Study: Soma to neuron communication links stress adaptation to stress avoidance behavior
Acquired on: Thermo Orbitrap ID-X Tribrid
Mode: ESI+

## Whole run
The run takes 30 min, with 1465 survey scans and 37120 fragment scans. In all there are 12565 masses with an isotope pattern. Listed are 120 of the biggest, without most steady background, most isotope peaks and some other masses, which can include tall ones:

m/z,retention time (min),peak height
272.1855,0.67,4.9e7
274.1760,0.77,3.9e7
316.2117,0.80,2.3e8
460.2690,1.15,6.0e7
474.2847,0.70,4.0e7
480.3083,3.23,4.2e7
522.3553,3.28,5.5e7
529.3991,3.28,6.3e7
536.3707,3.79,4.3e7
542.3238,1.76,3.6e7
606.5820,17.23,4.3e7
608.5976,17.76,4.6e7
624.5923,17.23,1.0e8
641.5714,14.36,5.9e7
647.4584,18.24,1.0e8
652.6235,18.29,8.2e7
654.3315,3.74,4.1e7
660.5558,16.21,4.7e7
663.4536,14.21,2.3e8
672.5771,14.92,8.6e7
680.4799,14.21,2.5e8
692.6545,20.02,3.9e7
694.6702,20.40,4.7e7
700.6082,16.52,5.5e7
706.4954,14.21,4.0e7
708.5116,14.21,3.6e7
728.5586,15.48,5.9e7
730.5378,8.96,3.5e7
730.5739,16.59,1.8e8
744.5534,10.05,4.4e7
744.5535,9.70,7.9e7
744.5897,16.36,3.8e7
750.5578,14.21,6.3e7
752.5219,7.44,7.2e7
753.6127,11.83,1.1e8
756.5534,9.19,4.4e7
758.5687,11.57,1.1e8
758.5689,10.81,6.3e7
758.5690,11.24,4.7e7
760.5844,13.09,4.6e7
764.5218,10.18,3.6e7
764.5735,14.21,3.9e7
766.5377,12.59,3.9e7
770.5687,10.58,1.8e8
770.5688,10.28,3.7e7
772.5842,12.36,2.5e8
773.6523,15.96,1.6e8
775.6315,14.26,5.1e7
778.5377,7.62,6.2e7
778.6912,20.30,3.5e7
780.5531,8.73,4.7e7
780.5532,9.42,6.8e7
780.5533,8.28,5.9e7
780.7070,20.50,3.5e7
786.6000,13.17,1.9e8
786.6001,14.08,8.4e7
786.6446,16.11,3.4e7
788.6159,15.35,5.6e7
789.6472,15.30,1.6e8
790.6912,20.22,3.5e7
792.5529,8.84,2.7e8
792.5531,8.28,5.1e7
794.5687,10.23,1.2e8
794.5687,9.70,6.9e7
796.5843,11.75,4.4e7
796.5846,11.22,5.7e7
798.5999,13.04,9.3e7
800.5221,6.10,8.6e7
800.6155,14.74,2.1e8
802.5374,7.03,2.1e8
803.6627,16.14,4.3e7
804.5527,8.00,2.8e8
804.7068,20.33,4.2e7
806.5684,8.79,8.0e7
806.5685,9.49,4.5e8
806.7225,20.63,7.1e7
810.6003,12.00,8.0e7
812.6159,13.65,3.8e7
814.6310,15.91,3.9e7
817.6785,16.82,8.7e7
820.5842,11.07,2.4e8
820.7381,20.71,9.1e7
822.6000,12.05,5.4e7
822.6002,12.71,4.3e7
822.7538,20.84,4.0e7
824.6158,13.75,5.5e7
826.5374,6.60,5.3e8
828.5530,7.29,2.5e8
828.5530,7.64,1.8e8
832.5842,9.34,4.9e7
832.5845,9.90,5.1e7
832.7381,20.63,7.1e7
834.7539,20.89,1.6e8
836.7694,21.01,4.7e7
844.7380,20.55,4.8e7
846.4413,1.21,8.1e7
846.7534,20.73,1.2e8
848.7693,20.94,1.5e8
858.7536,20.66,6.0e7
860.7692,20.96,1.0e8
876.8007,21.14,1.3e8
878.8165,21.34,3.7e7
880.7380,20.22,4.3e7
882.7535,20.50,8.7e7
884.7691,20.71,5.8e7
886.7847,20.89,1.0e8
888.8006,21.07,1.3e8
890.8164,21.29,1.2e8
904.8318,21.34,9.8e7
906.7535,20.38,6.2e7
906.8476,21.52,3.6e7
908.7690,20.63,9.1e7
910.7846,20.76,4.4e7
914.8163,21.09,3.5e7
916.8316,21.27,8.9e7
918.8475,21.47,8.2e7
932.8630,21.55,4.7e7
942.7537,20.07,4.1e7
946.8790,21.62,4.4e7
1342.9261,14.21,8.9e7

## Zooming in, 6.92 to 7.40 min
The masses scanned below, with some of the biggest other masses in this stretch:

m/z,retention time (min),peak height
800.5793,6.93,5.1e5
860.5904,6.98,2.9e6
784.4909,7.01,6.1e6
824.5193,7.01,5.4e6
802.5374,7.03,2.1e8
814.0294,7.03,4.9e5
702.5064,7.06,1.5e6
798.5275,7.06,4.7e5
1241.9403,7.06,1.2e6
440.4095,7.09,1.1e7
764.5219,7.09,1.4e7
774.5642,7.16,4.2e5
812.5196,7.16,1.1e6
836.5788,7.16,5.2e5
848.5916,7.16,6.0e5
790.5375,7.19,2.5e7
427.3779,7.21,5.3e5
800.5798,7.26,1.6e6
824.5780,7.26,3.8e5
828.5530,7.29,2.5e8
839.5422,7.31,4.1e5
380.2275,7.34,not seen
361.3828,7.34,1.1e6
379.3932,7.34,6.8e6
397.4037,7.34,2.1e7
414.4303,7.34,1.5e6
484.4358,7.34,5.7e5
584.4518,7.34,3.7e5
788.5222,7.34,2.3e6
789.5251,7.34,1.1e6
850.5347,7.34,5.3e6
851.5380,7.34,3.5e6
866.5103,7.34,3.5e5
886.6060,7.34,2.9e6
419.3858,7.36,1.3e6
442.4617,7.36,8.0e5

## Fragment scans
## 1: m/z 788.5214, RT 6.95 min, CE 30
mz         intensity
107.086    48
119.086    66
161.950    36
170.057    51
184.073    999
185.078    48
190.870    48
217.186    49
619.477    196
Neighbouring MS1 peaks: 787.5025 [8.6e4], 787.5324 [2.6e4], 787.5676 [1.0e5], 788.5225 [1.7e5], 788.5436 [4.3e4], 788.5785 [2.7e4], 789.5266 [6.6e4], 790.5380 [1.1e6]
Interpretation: Best ion formula, uncertain: C45H75NO8P+. Estimated probability 0.89. Likely class: Glycerophospholipids.
Peaks:
  107.086 = C8H11+
  119.086 = C9H11+
  170.057 = C4H13NO4P+
  184.073 = C5H15NO4P+

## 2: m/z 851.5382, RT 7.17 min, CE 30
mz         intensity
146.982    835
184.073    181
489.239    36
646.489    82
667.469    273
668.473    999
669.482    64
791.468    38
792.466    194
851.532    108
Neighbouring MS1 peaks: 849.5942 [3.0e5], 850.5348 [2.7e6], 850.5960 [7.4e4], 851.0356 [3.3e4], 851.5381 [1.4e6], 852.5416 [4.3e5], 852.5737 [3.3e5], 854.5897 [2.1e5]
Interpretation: Probably PC 40:9, C48H78NO8P, as [M+Na]+. The selected precursor is its M+1 isotope peak. Estimated probability 0.84.

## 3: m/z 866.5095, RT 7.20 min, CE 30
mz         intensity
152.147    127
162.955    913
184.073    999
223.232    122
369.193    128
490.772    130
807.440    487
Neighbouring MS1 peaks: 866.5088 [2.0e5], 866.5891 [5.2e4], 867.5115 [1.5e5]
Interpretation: Probably PC 40:9, C48H78NO8P, as [M+K]+. Another ion of the same compound would help confirm this. Estimated probability 0.88.
Peaks:
  162.955 = C2H5KO4P+
  369.193 = C22H27NO4+•

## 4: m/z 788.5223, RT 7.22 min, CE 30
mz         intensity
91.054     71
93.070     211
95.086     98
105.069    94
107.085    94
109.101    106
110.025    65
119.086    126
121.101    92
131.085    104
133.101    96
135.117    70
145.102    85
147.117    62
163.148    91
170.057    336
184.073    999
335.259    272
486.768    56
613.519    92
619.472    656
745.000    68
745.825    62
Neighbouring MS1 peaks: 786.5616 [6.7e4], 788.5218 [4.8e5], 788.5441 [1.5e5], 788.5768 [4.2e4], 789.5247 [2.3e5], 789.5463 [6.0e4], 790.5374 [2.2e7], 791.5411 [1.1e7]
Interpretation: Composition C45H75NO8P+; not identified further. Estimated probability 1.00. Likely class: Glycerophospholipids.
Peaks:
  91.054 = C7H7+
  93.070 = C7H9+
  95.086 = C7H11+
  105.069 = C8H9+
  107.085 = C8H11+
  109.101 = C8H13+
  119.086 = C9H11+
  121.101 = C9H13+
  131.085 = C10H11+
  133.101 = C10H13+
  135.117 = C10H15+
  145.102 = C11H13+
  147.117 = C11H15+
  163.148 = C12H19+
  170.057 = C4H13NO4P+
  184.073 = C5H15NO4P+
  613.519 = C40H69O4+
  619.472 = C41H63O4+

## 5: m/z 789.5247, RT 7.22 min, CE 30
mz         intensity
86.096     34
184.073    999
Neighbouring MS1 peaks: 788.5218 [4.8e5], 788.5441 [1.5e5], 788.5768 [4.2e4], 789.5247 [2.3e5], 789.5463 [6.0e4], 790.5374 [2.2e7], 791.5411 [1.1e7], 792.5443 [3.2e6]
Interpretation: Best ion formula, uncertain: C45H75NO8P+. Estimated probability 0.86. Likely class: Glycerophospholipids. The selected precursor is its M+1 isotope peak.

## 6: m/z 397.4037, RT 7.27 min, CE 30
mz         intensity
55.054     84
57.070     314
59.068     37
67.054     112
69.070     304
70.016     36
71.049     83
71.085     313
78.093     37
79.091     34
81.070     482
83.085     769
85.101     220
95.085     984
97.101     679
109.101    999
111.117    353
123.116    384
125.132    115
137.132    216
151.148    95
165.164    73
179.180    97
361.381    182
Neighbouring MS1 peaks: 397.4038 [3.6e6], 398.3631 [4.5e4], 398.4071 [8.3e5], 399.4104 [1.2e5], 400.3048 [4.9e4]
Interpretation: Composition C26H53O2+; not identified further. Estimated probability 1.00. Likely class: Fatty Acyls.
Peaks:
  55.054 = C4H7+
  57.070 = C4H9+
  67.054 = C5H7+
  69.070 = C5H9+
  71.049 = C4H7O+
  71.085 = C5H11+
  81.070 = C6H9+
  83.085 = C6H11+
  85.101 = C6H13+
  95.085 = C7H11+
  97.101 = C7H13+
  109.101 = C8H13+
  111.117 = C8H15+
  123.116 = C9H15+
  125.132 = C9H17+
  137.132 = C10H17+
  151.148 = C11H19+
  165.164 = C12H21+
  361.381 = C26H49+ (2 H2O lost)

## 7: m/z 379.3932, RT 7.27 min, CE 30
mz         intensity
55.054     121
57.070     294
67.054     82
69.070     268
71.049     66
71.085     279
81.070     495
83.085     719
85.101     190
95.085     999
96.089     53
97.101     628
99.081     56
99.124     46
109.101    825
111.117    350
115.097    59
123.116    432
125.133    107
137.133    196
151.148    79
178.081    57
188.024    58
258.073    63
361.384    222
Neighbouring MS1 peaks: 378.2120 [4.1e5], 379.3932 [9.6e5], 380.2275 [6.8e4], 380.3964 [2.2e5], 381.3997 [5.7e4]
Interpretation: Appears at about the same time as scan 6, and together they fit one molecule, C26H52O2, as [M+H]+ there and [M+H-H2O]+ here. That would make the ion C26H51O+.
Peaks:
  55.054 = C4H7+
  57.070 = C4H9+
  67.054 = C5H7+
  69.070 = C5H9+
  71.049 = C4H7O+
  71.085 = C5H11+
  81.070 = C6H9+
  83.085 = C6H11+
  85.101 = C6H13+
  95.085 = C7H11+
  97.101 = C7H13+
  99.081 = C6H11O+
  109.101 = C8H13+
  111.117 = C8H15+
  123.116 = C9H15+
  125.133 = C9H17+
  137.133 = C10H17+
  151.148 = C11H19+

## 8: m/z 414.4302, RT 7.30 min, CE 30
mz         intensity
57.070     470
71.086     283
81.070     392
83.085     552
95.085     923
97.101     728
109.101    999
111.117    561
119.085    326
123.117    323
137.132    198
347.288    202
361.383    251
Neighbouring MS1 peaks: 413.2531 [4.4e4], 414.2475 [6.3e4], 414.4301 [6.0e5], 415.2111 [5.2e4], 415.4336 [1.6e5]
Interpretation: Elutes with scan 6, and together they fit one molecule, C26H52O2, as [M+H]+ there and [M+NH4]+ here. So this ion is probably C26H56NO2+.
Peaks:
  57.070 = C4H9+
  71.086 = C5H11+
  81.070 = C6H9+
  83.085 = C6H11+
  95.085 = C7H11+
  97.101 = C7H13+
  109.101 = C8H13+
  111.117 = C8H15+
  123.117 = C9H15+
  137.132 = C10H17+
  361.383 = C26H49+ (2 H2O + NH3 lost)

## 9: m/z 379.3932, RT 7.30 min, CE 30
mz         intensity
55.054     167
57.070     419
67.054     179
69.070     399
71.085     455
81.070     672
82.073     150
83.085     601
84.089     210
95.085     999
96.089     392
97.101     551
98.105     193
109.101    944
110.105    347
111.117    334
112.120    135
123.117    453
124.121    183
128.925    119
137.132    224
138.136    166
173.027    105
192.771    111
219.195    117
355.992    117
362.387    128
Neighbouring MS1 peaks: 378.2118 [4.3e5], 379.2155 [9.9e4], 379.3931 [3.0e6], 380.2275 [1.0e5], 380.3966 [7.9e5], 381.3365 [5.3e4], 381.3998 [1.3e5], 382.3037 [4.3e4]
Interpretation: Appears at about the same time as scan 6, and together they fit one molecule, C26H52O2, as [M+H]+ there and [M+H-H2O]+ here. The ion is then C26H51O+.
Peaks:
  55.054 = C4H7+
  57.070 = C4H9+
  67.054 = C5H7+
  69.070 = C5H9+
  71.085 = C5H11+
  81.070 = C6H9+
  83.085 = C6H11+
  95.085 = C7H11+
  97.101 = C7H13+
  109.101 = C8H13+
  111.117 = C8H15+
  123.117 = C9H15+
  137.132 = C10H17+
Candidates for C26H50O [M+H]+, with the chance of each:
  hexacos-3-en-2-one, CCCCCCCCCCCCCCCCCCCCCCC=CC(C)=O (0.42)
  none of these (0.58)

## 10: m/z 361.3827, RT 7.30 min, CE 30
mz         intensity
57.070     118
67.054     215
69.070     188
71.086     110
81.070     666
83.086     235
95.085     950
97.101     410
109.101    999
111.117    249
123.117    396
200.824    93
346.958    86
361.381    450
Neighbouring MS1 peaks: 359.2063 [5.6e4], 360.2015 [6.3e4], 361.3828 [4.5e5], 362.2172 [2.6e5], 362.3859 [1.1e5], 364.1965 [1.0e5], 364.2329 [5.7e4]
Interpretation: Elutes with scan 6, and together they fit one molecule, C26H52O2, as [M+H]+ there and [M+H-2H2O]+ here. So this ion is probably C26H49+.
Peaks:
  57.070 = C4H9+
  67.054 = C5H7+
  69.070 = C5H9+
  71.086 = C5H11+
  81.070 = C6H9+
  83.086 = C6H11+
  95.085 = C7H11+
  97.101 = C7H13+
  109.101 = C8H13+
  111.117 = C8H15+
  123.117 = C9H15+
  361.381 = C26H49+ precursor

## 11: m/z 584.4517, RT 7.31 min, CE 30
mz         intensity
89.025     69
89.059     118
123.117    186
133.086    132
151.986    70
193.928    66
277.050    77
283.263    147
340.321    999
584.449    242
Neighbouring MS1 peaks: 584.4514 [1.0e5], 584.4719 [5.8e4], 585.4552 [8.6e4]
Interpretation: Small ions: 133.086 C6H13O3+, 89.059 C4H9O2+.

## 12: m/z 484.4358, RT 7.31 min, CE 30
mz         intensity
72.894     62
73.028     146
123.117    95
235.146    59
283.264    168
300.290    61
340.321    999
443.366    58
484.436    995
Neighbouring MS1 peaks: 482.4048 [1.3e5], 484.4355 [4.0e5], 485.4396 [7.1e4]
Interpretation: Composition C29H58NO4+; not identified further. Estimated probability 0.92. Likely class: Fatty Acyls.
Peaks:
  73.028 = C3H5O2+
  123.117 = C9H15+
  300.290 = C18H38NO2+
  340.321 = C21H42NO2+
  484.436 = C29H58NO4+ precursor

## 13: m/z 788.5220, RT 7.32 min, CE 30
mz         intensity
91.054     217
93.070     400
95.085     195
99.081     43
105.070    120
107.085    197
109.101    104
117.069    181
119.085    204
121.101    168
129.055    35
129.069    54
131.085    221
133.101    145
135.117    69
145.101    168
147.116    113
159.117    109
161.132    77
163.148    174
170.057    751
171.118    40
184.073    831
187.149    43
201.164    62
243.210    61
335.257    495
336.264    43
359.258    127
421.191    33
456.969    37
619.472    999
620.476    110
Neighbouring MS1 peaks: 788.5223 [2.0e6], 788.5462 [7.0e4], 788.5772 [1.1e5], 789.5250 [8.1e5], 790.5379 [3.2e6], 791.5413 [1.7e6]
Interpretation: Composition C45H75NO8P+; not identified further. Estimated probability 1.00. Likely class: Glycerophospholipids.
Peaks:
  91.054 = C7H7+
  93.070 = C7H9+
  95.085 = C7H11+
  99.081 = C6H11O+
  105.070 = C8H9+
  107.085 = C8H11+
  109.101 = C8H13+
  117.069 = C9H9+
  119.085 = C9H11+
  121.101 = C9H13+
  129.069 = C10H9+
  131.085 = C10H11+
  133.101 = C10H13+
  135.117 = C10H15+
  145.101 = C11H13+
  147.116 = C11H15+
  159.117 = C12H15+
  161.132 = C12H17+
  163.148 = C12H19+
  170.057 = C4H13NO4P+
  184.073 = C5H15NO4P+
  187.149 = C14H19+
  201.164 = C15H21+
  243.210 = C18H27+
  335.257 = C21H35O3+
  359.258 = C23H35O3+
  619.472 = C41H63O4+

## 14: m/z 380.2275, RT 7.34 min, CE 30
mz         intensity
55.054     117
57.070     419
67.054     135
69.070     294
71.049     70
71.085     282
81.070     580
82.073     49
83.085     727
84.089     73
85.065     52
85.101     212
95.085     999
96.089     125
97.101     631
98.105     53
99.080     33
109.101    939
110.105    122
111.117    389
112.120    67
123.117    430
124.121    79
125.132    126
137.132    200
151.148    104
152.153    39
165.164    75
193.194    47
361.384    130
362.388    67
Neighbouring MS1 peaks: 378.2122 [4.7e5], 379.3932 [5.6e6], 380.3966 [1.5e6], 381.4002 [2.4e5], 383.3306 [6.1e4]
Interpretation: Best ion formula, uncertain: C17H34NO8+. Another ion of the same compound would help confirm this. Estimated probability 0.72.
Peaks:
  55.054 = C4H7+
  57.070 = C4H9+
  67.054 = C5H7+
  69.070 = C5H9+
  71.049 = C4H7O+
  71.085 = C5H11+
  81.070 = C6H9+
  83.085 = C6H11+
  85.065 = C5H9O+
  85.101 = C6H13+
  95.085 = C7H11+
  97.101 = C7H13+
  109.101 = C8H13+
  111.117 = C8H15+
  123.117 = C9H15+
  125.132 = C9H17+
  137.132 = C10H17+
  151.148 = C11H19+
  193.194 = C14H25+

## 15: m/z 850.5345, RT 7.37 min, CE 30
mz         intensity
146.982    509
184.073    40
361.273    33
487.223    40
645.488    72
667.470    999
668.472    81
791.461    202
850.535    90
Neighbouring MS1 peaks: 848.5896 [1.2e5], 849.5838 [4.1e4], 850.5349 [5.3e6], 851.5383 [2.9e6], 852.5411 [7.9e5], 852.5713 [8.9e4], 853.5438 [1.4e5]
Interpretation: Comes out with scan 3, and the two masses fit one molecule, C48H78NO8P, as [M+K]+ there and [M+Na]+ here. That would make the ion C48H78NNaO8P+.
Peaks:
  146.982 = C2H5NaO4P+
  487.223 = C27H36O6P+
  645.488 = C43H65O4+
  791.461 = C45H69NaO8P+ (C3H9N lost)
  850.535 = C48H78NNaO8P+ precursor

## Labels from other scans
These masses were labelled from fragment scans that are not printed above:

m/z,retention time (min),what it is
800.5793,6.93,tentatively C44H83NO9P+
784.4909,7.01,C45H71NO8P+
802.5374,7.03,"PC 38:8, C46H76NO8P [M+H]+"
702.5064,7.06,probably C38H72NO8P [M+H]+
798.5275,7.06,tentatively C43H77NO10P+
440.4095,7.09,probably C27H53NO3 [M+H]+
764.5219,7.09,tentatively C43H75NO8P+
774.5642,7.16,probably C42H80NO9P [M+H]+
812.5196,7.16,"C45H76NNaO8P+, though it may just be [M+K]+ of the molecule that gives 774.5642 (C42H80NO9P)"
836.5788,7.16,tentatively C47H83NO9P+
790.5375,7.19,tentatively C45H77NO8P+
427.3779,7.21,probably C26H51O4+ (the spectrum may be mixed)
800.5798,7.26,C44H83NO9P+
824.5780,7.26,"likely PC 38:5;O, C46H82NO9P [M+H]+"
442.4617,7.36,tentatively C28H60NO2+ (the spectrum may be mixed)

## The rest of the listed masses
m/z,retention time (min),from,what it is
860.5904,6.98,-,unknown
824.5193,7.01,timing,probably [M+Na]+ of the molecule that gives 802.5374 (PC 38:8)
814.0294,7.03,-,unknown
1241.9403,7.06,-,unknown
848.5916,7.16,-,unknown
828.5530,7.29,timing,probably [M+H]+ of the molecule that gives 866.5103 (likely PC 40:9)
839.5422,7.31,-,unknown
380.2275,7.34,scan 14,"tentatively C17H34NO8+ (not in the survey scan, so doubtful)"
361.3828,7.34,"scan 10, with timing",probably [M+H-2H2O]+ of the molecule that gives 397.4037 (C26H52O2)
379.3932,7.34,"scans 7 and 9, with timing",probably [M+H-H2O]+ of the molecule that gives 397.4037 (C26H52O2)
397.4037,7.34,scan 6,"C26H53O2+, which with 419.3858, 414.4303, 379.3932 and 361.3828 fits [M+H]+ of C26H52O2"
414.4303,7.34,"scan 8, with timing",probably [M+NH4]+ of the molecule that gives 397.4037 (C26H52O2)
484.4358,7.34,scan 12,C29H58NO4+
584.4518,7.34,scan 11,unknown
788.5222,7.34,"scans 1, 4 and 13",tentatively C45H75NO8P+
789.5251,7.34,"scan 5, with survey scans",probably an isotope peak of 788.5222
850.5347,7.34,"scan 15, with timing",probably [M+Na]+ of the molecule that gives 866.5103 (likely PC 40:9)
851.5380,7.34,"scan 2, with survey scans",probably an isotope peak of 850.5347
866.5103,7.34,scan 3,"likely PC 40:9, C48H78NO8P [M+K]+"
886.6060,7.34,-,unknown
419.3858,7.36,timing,probably [M+Na]+ of the molecule that gives 397.4037 (C26H52O2)

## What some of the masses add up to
- At 7.03 min, 2 masses probably come from one molecule, PC 38:8 (C46H76NO8P): 802.5374 [M+H]+ and 824.5193 [M+Na]+.
- At 7.34 min, 3 masses probably come from one molecule, likely PC 40:9 (C48H78NO8P): 866.5103 [M+K]+, 828.5530 [M+H]+ and 850.5347 [M+Na]+.
- At 7.34 min, 5 masses probably come from one molecule, C26H52O2: 397.4037 [M+H]+, 419.3858 [M+Na]+, 414.4303 [M+NH4]+, 379.3932 [M+H-H2O]+ and 361.3828 [M+H-2H2O]+.